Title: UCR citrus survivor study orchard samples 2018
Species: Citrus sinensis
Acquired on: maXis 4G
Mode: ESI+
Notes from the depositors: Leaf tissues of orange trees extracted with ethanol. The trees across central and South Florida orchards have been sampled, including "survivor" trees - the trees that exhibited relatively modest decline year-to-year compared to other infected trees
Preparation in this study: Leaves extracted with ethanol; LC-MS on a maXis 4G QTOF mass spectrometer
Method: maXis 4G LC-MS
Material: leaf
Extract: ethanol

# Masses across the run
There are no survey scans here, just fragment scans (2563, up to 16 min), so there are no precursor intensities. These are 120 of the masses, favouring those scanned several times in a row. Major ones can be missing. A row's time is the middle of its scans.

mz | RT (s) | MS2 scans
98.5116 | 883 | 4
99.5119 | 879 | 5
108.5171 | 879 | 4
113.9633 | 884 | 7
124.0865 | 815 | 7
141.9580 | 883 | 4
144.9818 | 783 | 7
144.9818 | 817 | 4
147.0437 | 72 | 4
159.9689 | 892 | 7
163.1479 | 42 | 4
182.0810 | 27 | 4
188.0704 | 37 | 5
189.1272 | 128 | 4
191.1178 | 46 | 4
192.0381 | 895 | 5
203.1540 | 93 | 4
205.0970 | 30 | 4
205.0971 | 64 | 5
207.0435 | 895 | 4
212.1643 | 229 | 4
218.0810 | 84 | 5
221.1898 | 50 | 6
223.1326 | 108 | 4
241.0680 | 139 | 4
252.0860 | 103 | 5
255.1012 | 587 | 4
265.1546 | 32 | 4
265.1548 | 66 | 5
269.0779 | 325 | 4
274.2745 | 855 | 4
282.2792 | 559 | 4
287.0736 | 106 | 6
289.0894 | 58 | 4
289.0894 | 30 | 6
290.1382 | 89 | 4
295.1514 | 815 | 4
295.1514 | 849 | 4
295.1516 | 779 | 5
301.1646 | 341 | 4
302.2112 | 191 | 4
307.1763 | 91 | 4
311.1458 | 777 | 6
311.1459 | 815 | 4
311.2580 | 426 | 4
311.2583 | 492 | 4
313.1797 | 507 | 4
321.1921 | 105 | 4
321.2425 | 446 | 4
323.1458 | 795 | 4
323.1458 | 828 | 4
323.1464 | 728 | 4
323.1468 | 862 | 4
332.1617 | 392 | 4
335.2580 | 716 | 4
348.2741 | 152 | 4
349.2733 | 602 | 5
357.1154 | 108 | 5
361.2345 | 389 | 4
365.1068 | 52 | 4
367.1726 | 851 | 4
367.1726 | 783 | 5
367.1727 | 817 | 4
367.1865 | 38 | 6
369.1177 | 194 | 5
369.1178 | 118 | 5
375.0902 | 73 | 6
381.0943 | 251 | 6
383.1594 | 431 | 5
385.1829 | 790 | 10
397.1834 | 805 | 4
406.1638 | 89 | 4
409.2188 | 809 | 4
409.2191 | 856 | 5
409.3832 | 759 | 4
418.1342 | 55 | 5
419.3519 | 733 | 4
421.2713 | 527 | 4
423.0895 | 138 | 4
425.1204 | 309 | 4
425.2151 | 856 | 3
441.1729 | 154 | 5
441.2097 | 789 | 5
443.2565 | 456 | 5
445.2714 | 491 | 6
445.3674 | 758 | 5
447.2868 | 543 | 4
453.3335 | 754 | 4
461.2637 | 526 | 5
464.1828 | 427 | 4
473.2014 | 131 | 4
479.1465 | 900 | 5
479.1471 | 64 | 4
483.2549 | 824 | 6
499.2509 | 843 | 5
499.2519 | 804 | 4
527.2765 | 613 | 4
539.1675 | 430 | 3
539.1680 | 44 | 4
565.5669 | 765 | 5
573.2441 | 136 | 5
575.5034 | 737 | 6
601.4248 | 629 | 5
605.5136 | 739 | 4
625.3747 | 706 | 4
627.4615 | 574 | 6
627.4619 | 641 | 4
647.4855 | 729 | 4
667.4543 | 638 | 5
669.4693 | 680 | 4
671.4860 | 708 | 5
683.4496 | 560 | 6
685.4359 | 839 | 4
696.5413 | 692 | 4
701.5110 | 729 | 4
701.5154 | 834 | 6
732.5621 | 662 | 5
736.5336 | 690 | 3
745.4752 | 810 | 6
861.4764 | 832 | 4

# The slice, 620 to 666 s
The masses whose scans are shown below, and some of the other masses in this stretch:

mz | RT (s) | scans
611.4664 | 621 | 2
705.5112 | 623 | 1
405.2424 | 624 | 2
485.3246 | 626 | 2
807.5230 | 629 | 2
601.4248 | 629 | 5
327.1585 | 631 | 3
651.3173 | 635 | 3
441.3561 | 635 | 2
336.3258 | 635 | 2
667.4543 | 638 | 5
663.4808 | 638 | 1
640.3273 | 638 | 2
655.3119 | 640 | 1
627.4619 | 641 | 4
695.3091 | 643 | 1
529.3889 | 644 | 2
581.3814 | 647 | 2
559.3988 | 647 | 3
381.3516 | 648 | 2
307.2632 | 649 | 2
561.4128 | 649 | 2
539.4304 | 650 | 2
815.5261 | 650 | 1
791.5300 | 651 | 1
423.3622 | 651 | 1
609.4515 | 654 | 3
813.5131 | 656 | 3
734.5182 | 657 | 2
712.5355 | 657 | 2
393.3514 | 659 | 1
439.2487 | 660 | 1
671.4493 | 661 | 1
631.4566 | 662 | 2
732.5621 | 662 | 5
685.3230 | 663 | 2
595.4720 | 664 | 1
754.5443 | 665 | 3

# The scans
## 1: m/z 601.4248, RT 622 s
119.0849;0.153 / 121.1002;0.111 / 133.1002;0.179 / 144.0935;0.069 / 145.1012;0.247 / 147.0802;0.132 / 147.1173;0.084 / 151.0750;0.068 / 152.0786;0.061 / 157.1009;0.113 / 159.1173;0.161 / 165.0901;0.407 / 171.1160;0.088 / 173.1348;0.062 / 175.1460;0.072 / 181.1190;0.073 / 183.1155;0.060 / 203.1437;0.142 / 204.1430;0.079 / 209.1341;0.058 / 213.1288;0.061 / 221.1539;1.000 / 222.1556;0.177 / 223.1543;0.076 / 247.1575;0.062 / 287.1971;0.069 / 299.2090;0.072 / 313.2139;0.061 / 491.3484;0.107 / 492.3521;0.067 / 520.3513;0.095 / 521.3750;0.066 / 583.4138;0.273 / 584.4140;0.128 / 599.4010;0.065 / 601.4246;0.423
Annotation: Neutral losses: H2O to 583.4138. Assigned product ions: 583.4138 C40H55O3+, 165.0901 C10H13O2+, 145.1012 C11H13+, 133.1002 C10H13+. The ion is C40H57O4+. Class: Prenol lipids.

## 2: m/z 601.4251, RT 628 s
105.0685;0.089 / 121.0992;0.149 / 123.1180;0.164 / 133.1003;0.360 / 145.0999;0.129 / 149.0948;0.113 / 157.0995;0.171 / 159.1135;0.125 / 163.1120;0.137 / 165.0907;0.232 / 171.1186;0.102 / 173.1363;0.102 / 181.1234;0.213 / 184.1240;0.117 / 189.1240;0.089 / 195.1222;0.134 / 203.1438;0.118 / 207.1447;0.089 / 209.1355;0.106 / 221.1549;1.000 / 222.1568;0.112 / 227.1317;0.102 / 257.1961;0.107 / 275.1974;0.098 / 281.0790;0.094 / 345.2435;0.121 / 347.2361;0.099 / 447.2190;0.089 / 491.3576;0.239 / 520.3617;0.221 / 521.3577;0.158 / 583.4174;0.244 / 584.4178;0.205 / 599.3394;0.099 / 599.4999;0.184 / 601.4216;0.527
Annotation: The ion is C40H57O4+. This scan alone may not settle the call.

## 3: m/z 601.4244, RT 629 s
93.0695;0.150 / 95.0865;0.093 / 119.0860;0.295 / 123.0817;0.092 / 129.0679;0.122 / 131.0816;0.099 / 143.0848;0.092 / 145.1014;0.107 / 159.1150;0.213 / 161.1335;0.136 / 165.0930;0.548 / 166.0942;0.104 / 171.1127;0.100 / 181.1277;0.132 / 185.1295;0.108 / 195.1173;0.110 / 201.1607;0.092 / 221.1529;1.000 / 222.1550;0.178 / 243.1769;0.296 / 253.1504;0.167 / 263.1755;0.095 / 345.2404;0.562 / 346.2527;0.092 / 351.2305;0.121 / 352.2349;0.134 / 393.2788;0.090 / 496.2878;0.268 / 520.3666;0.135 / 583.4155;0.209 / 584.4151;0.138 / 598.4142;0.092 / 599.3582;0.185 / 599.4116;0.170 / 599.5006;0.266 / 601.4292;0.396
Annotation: Assigned product ions: 345.2404 C22H33O3+, 221.1529 C14H21O2+. Ion formula probably C40H57O4+.

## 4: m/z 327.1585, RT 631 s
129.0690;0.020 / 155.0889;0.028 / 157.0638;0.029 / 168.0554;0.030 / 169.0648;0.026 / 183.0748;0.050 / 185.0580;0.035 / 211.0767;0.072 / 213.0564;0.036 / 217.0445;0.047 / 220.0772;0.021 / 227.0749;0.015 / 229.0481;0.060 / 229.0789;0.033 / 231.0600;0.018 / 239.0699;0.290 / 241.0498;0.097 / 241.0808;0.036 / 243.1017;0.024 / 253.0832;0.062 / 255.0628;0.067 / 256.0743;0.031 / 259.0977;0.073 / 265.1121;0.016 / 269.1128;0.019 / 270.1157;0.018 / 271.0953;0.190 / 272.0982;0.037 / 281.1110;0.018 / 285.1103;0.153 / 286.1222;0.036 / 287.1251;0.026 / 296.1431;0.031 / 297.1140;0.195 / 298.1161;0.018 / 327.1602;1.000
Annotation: Neutral losses: C3H6 to 285.1103, C4H8 to 271.0953. By mass alone: 129.0690 C10H9+. No confident formula. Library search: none.

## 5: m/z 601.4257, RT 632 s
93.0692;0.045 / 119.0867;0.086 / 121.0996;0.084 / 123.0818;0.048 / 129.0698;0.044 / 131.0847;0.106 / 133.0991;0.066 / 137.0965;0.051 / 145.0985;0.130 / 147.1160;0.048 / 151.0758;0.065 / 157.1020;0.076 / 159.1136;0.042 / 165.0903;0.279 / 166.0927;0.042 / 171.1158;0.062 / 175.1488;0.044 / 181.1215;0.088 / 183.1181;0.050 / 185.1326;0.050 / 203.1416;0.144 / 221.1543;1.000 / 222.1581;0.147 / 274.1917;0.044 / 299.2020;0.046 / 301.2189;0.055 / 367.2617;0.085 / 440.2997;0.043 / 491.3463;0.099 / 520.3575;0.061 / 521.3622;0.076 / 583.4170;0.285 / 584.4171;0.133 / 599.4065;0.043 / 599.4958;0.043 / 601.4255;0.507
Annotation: The ion is C40H57O4+. This scan alone may not settle the call.

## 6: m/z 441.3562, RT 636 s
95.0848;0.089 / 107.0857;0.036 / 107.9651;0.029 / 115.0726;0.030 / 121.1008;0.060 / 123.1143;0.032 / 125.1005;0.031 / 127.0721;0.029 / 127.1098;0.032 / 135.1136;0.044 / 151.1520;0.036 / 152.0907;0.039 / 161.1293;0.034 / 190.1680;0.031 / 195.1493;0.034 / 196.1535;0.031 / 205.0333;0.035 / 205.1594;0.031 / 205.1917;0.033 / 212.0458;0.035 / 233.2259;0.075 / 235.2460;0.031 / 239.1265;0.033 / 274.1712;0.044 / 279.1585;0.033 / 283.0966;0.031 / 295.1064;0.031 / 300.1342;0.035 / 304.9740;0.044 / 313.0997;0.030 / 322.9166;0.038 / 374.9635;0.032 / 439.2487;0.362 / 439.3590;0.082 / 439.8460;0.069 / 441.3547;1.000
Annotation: Ion formula probably C24H50NaO5+. Another ion of the same compound would help confirm this.

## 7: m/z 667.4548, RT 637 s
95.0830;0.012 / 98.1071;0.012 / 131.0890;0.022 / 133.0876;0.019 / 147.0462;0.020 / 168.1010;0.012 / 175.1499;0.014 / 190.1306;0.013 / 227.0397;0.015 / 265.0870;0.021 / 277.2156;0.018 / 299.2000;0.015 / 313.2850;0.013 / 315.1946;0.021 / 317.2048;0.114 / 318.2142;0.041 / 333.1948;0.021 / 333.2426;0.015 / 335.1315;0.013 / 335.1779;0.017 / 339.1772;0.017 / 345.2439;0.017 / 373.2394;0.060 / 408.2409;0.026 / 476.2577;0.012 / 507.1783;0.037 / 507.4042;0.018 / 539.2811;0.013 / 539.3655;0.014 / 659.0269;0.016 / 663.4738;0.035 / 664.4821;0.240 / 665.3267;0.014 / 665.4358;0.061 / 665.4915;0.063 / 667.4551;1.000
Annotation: Ion formula probably C39H64NaO7+. This scan alone may not settle the call.

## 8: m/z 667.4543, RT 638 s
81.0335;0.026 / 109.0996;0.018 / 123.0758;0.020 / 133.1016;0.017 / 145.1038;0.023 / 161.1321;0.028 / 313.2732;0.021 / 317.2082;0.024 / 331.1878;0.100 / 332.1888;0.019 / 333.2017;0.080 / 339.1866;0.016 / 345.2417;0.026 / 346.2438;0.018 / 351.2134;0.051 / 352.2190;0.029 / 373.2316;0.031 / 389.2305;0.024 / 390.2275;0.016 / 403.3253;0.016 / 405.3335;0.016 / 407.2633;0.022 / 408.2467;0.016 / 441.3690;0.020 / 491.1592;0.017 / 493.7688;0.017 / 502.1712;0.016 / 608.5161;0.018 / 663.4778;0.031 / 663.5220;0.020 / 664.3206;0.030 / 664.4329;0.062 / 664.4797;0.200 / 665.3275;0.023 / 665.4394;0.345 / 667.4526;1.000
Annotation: Ion formula probably C39H64NaO7+. This scan alone may not settle the call.

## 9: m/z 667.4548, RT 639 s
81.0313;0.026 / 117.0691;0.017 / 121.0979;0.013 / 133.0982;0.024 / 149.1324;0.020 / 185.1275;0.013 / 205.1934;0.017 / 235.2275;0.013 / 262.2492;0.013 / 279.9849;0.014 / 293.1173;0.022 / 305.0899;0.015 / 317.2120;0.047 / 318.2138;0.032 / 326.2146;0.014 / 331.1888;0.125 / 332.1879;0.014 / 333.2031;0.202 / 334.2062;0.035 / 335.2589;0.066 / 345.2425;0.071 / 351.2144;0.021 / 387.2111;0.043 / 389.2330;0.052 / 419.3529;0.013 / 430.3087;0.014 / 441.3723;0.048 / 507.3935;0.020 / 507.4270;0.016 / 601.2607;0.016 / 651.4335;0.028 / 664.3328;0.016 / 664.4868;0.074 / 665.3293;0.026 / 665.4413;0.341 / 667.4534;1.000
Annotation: Ion formula probably C39H64NaO7+. This scan alone may not settle the call.

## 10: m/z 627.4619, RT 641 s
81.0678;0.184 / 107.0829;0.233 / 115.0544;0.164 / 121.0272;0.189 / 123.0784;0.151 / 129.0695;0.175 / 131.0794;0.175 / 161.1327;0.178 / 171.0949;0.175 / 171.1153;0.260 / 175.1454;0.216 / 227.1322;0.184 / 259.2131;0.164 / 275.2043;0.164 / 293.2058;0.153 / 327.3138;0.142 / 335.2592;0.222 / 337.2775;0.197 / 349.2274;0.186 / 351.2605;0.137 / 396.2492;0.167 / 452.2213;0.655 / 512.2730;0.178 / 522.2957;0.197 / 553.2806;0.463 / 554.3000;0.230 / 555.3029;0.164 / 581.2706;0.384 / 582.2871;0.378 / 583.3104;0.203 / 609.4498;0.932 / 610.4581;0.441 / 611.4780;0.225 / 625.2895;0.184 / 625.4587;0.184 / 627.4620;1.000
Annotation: Neutral losses: H2O to 609.4498. Peaks explained: 609.4498 C39H61O5+, 171.1153 C13H15+. Ion formula probably C39H63O6+. Much of the strong signal is not assigned to this ion.

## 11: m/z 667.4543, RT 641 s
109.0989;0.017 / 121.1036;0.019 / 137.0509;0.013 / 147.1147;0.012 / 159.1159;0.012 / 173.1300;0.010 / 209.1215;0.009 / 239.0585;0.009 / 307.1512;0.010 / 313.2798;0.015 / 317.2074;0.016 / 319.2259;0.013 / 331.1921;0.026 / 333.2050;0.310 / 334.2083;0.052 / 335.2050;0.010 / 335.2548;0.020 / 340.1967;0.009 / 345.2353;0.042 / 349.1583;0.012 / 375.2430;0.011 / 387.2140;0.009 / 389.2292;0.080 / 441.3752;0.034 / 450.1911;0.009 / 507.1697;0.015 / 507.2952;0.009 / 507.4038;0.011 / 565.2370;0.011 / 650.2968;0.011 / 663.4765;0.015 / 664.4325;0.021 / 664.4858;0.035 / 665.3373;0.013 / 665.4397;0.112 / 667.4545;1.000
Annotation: Ion formula probably C39H64NaO7+. This scan alone may not settle the call.

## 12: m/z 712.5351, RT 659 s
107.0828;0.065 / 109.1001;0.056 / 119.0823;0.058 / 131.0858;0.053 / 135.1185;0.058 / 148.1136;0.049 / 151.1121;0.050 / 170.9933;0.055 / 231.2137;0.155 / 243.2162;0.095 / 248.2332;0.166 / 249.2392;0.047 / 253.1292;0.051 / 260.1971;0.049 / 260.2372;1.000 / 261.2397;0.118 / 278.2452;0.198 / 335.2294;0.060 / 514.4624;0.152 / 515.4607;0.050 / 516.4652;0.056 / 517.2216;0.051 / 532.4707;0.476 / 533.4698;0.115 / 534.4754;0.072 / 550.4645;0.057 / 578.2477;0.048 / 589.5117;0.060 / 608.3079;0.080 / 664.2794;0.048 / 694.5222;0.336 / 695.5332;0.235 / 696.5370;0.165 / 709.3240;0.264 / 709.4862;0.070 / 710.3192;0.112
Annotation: Neutral losses: H2O to 694.5222, C6H12O6 to 532.4707. A weak lead: HexCer 34:3;O3, C40H73NO9, [M+H]+. This scan alone may not settle the call.

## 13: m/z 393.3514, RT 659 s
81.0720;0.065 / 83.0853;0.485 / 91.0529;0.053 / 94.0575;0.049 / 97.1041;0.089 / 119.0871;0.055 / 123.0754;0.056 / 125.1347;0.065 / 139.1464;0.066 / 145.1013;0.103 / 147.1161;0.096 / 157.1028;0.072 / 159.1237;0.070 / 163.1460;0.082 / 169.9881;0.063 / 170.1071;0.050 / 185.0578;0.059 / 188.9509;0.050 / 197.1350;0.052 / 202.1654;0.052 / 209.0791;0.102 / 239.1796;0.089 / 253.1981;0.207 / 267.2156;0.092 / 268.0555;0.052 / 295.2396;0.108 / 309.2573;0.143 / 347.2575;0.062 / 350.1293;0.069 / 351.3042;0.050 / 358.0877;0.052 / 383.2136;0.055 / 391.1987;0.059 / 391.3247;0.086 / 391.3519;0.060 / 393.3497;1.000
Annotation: Neutral losses: C3H6 to 351.3042. Fragment formulas: 309.2573 C23H33+, 295.2396 C22H31+, 83.0853 C6H11+. Ion formula probably C29H45+.

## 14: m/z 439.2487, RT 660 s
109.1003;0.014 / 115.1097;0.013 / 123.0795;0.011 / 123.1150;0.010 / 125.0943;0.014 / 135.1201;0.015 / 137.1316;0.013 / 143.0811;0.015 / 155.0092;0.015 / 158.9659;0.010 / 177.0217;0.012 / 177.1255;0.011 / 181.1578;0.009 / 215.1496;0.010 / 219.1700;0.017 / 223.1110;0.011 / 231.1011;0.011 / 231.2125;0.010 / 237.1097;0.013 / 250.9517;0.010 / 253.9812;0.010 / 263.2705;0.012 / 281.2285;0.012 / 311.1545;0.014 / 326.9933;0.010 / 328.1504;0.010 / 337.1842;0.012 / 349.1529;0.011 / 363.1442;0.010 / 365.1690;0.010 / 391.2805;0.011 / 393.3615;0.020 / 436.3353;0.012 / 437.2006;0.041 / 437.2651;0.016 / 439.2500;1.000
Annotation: By mass alone: 143.0811 C6H11N2O2+, 137.1316 C10H17+, 109.1003 C8H13+. No confident formula. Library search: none.

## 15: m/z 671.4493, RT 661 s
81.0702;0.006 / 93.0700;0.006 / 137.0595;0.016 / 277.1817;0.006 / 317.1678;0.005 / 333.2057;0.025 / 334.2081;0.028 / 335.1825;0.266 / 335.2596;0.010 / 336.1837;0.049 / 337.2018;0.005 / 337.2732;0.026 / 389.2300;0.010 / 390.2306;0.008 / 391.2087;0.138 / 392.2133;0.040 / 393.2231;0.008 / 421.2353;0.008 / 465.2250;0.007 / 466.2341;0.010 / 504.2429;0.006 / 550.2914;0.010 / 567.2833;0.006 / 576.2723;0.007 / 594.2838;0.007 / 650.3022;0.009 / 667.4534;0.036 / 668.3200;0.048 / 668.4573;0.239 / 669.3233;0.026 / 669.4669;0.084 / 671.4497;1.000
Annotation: Fragment formulas: 337.2732 C21H37O3+, 333.2057 C20H29O4+. Ion formula probably C38H64NaO8+.

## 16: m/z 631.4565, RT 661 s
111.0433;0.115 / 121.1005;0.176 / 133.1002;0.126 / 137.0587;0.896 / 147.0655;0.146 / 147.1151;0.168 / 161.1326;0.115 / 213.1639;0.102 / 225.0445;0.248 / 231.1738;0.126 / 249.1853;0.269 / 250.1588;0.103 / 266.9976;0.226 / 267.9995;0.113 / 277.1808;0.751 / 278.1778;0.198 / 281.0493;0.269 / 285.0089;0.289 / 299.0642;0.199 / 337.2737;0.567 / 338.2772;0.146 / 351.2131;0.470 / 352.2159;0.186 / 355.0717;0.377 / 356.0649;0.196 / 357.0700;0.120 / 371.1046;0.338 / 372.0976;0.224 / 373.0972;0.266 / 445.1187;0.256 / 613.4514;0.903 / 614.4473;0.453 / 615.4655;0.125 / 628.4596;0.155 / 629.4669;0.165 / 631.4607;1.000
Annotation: By mass alone: 161.1326 C12H17+, 133.1002 C10H13+, 121.1005 C9H13+. No confident formula. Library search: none.

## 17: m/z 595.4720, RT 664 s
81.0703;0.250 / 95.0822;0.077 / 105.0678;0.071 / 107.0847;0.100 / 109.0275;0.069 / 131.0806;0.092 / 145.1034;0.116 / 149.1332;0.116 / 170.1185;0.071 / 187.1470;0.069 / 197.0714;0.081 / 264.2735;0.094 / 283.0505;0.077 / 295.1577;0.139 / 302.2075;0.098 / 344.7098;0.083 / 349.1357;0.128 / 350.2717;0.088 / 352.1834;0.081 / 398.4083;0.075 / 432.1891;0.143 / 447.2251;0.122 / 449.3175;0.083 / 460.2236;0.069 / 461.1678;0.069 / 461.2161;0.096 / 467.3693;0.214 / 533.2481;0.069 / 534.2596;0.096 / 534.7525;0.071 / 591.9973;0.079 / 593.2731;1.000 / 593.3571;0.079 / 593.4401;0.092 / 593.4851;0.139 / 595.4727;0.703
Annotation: Ion formula probably C39H63O4+. This scan alone may not settle the call. Much of the strong signal is not assigned to this ion.

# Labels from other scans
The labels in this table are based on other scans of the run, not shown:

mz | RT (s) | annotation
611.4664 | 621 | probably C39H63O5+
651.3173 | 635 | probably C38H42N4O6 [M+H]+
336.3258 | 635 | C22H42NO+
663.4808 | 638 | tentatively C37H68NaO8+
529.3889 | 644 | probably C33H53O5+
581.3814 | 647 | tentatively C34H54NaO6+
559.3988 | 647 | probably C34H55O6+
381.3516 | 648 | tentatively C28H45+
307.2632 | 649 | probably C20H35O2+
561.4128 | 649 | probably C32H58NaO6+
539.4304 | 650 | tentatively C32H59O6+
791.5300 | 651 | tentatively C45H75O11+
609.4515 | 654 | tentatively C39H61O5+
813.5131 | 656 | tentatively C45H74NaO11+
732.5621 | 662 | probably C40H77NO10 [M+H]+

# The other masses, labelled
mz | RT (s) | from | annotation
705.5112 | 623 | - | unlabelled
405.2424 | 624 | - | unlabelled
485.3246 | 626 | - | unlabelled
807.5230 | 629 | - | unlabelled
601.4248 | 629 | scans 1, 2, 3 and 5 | C40H57O4+
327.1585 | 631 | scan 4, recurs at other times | unlabelled (perhaps background, or a peak's tail)
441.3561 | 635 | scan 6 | tentatively C24H50NaO5+
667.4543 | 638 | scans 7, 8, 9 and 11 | tentatively C39H64NaO7+
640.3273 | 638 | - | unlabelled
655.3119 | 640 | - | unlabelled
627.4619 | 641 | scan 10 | tentatively C39H63O6+ (the spectrum may be mixed)
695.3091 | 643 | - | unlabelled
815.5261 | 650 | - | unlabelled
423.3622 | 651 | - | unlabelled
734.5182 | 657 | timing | probably [M+Na]+ of the molecule that gives 712.5355 (tentatively HexCer 34:3;O3)
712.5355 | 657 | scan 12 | tentatively HexCer 34:3;O3, C40H73NO9 [M+H]+
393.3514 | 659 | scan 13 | tentatively C29H45+
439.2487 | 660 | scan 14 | unlabelled
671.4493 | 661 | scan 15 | tentatively C38H64NaO8+
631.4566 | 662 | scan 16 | unlabelled
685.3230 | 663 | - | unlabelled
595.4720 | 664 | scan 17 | tentatively C39H63O4+ (the spectrum may be mixed)
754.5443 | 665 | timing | probably [M+Na]+ of the molecule that gives 732.5621 (C40H77NO10)

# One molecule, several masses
- At 657 s, 2 masses probably come from one molecule, tentatively HexCer 34:3;O3 (C40H73NO9): 712.5355 [M+H]+ and 734.5182 [M+Na]+.
- At 662 s, 2 masses probably come from one molecule, C40H77NO10: 732.5621 [M+H]+ and 754.5443 [M+Na]+.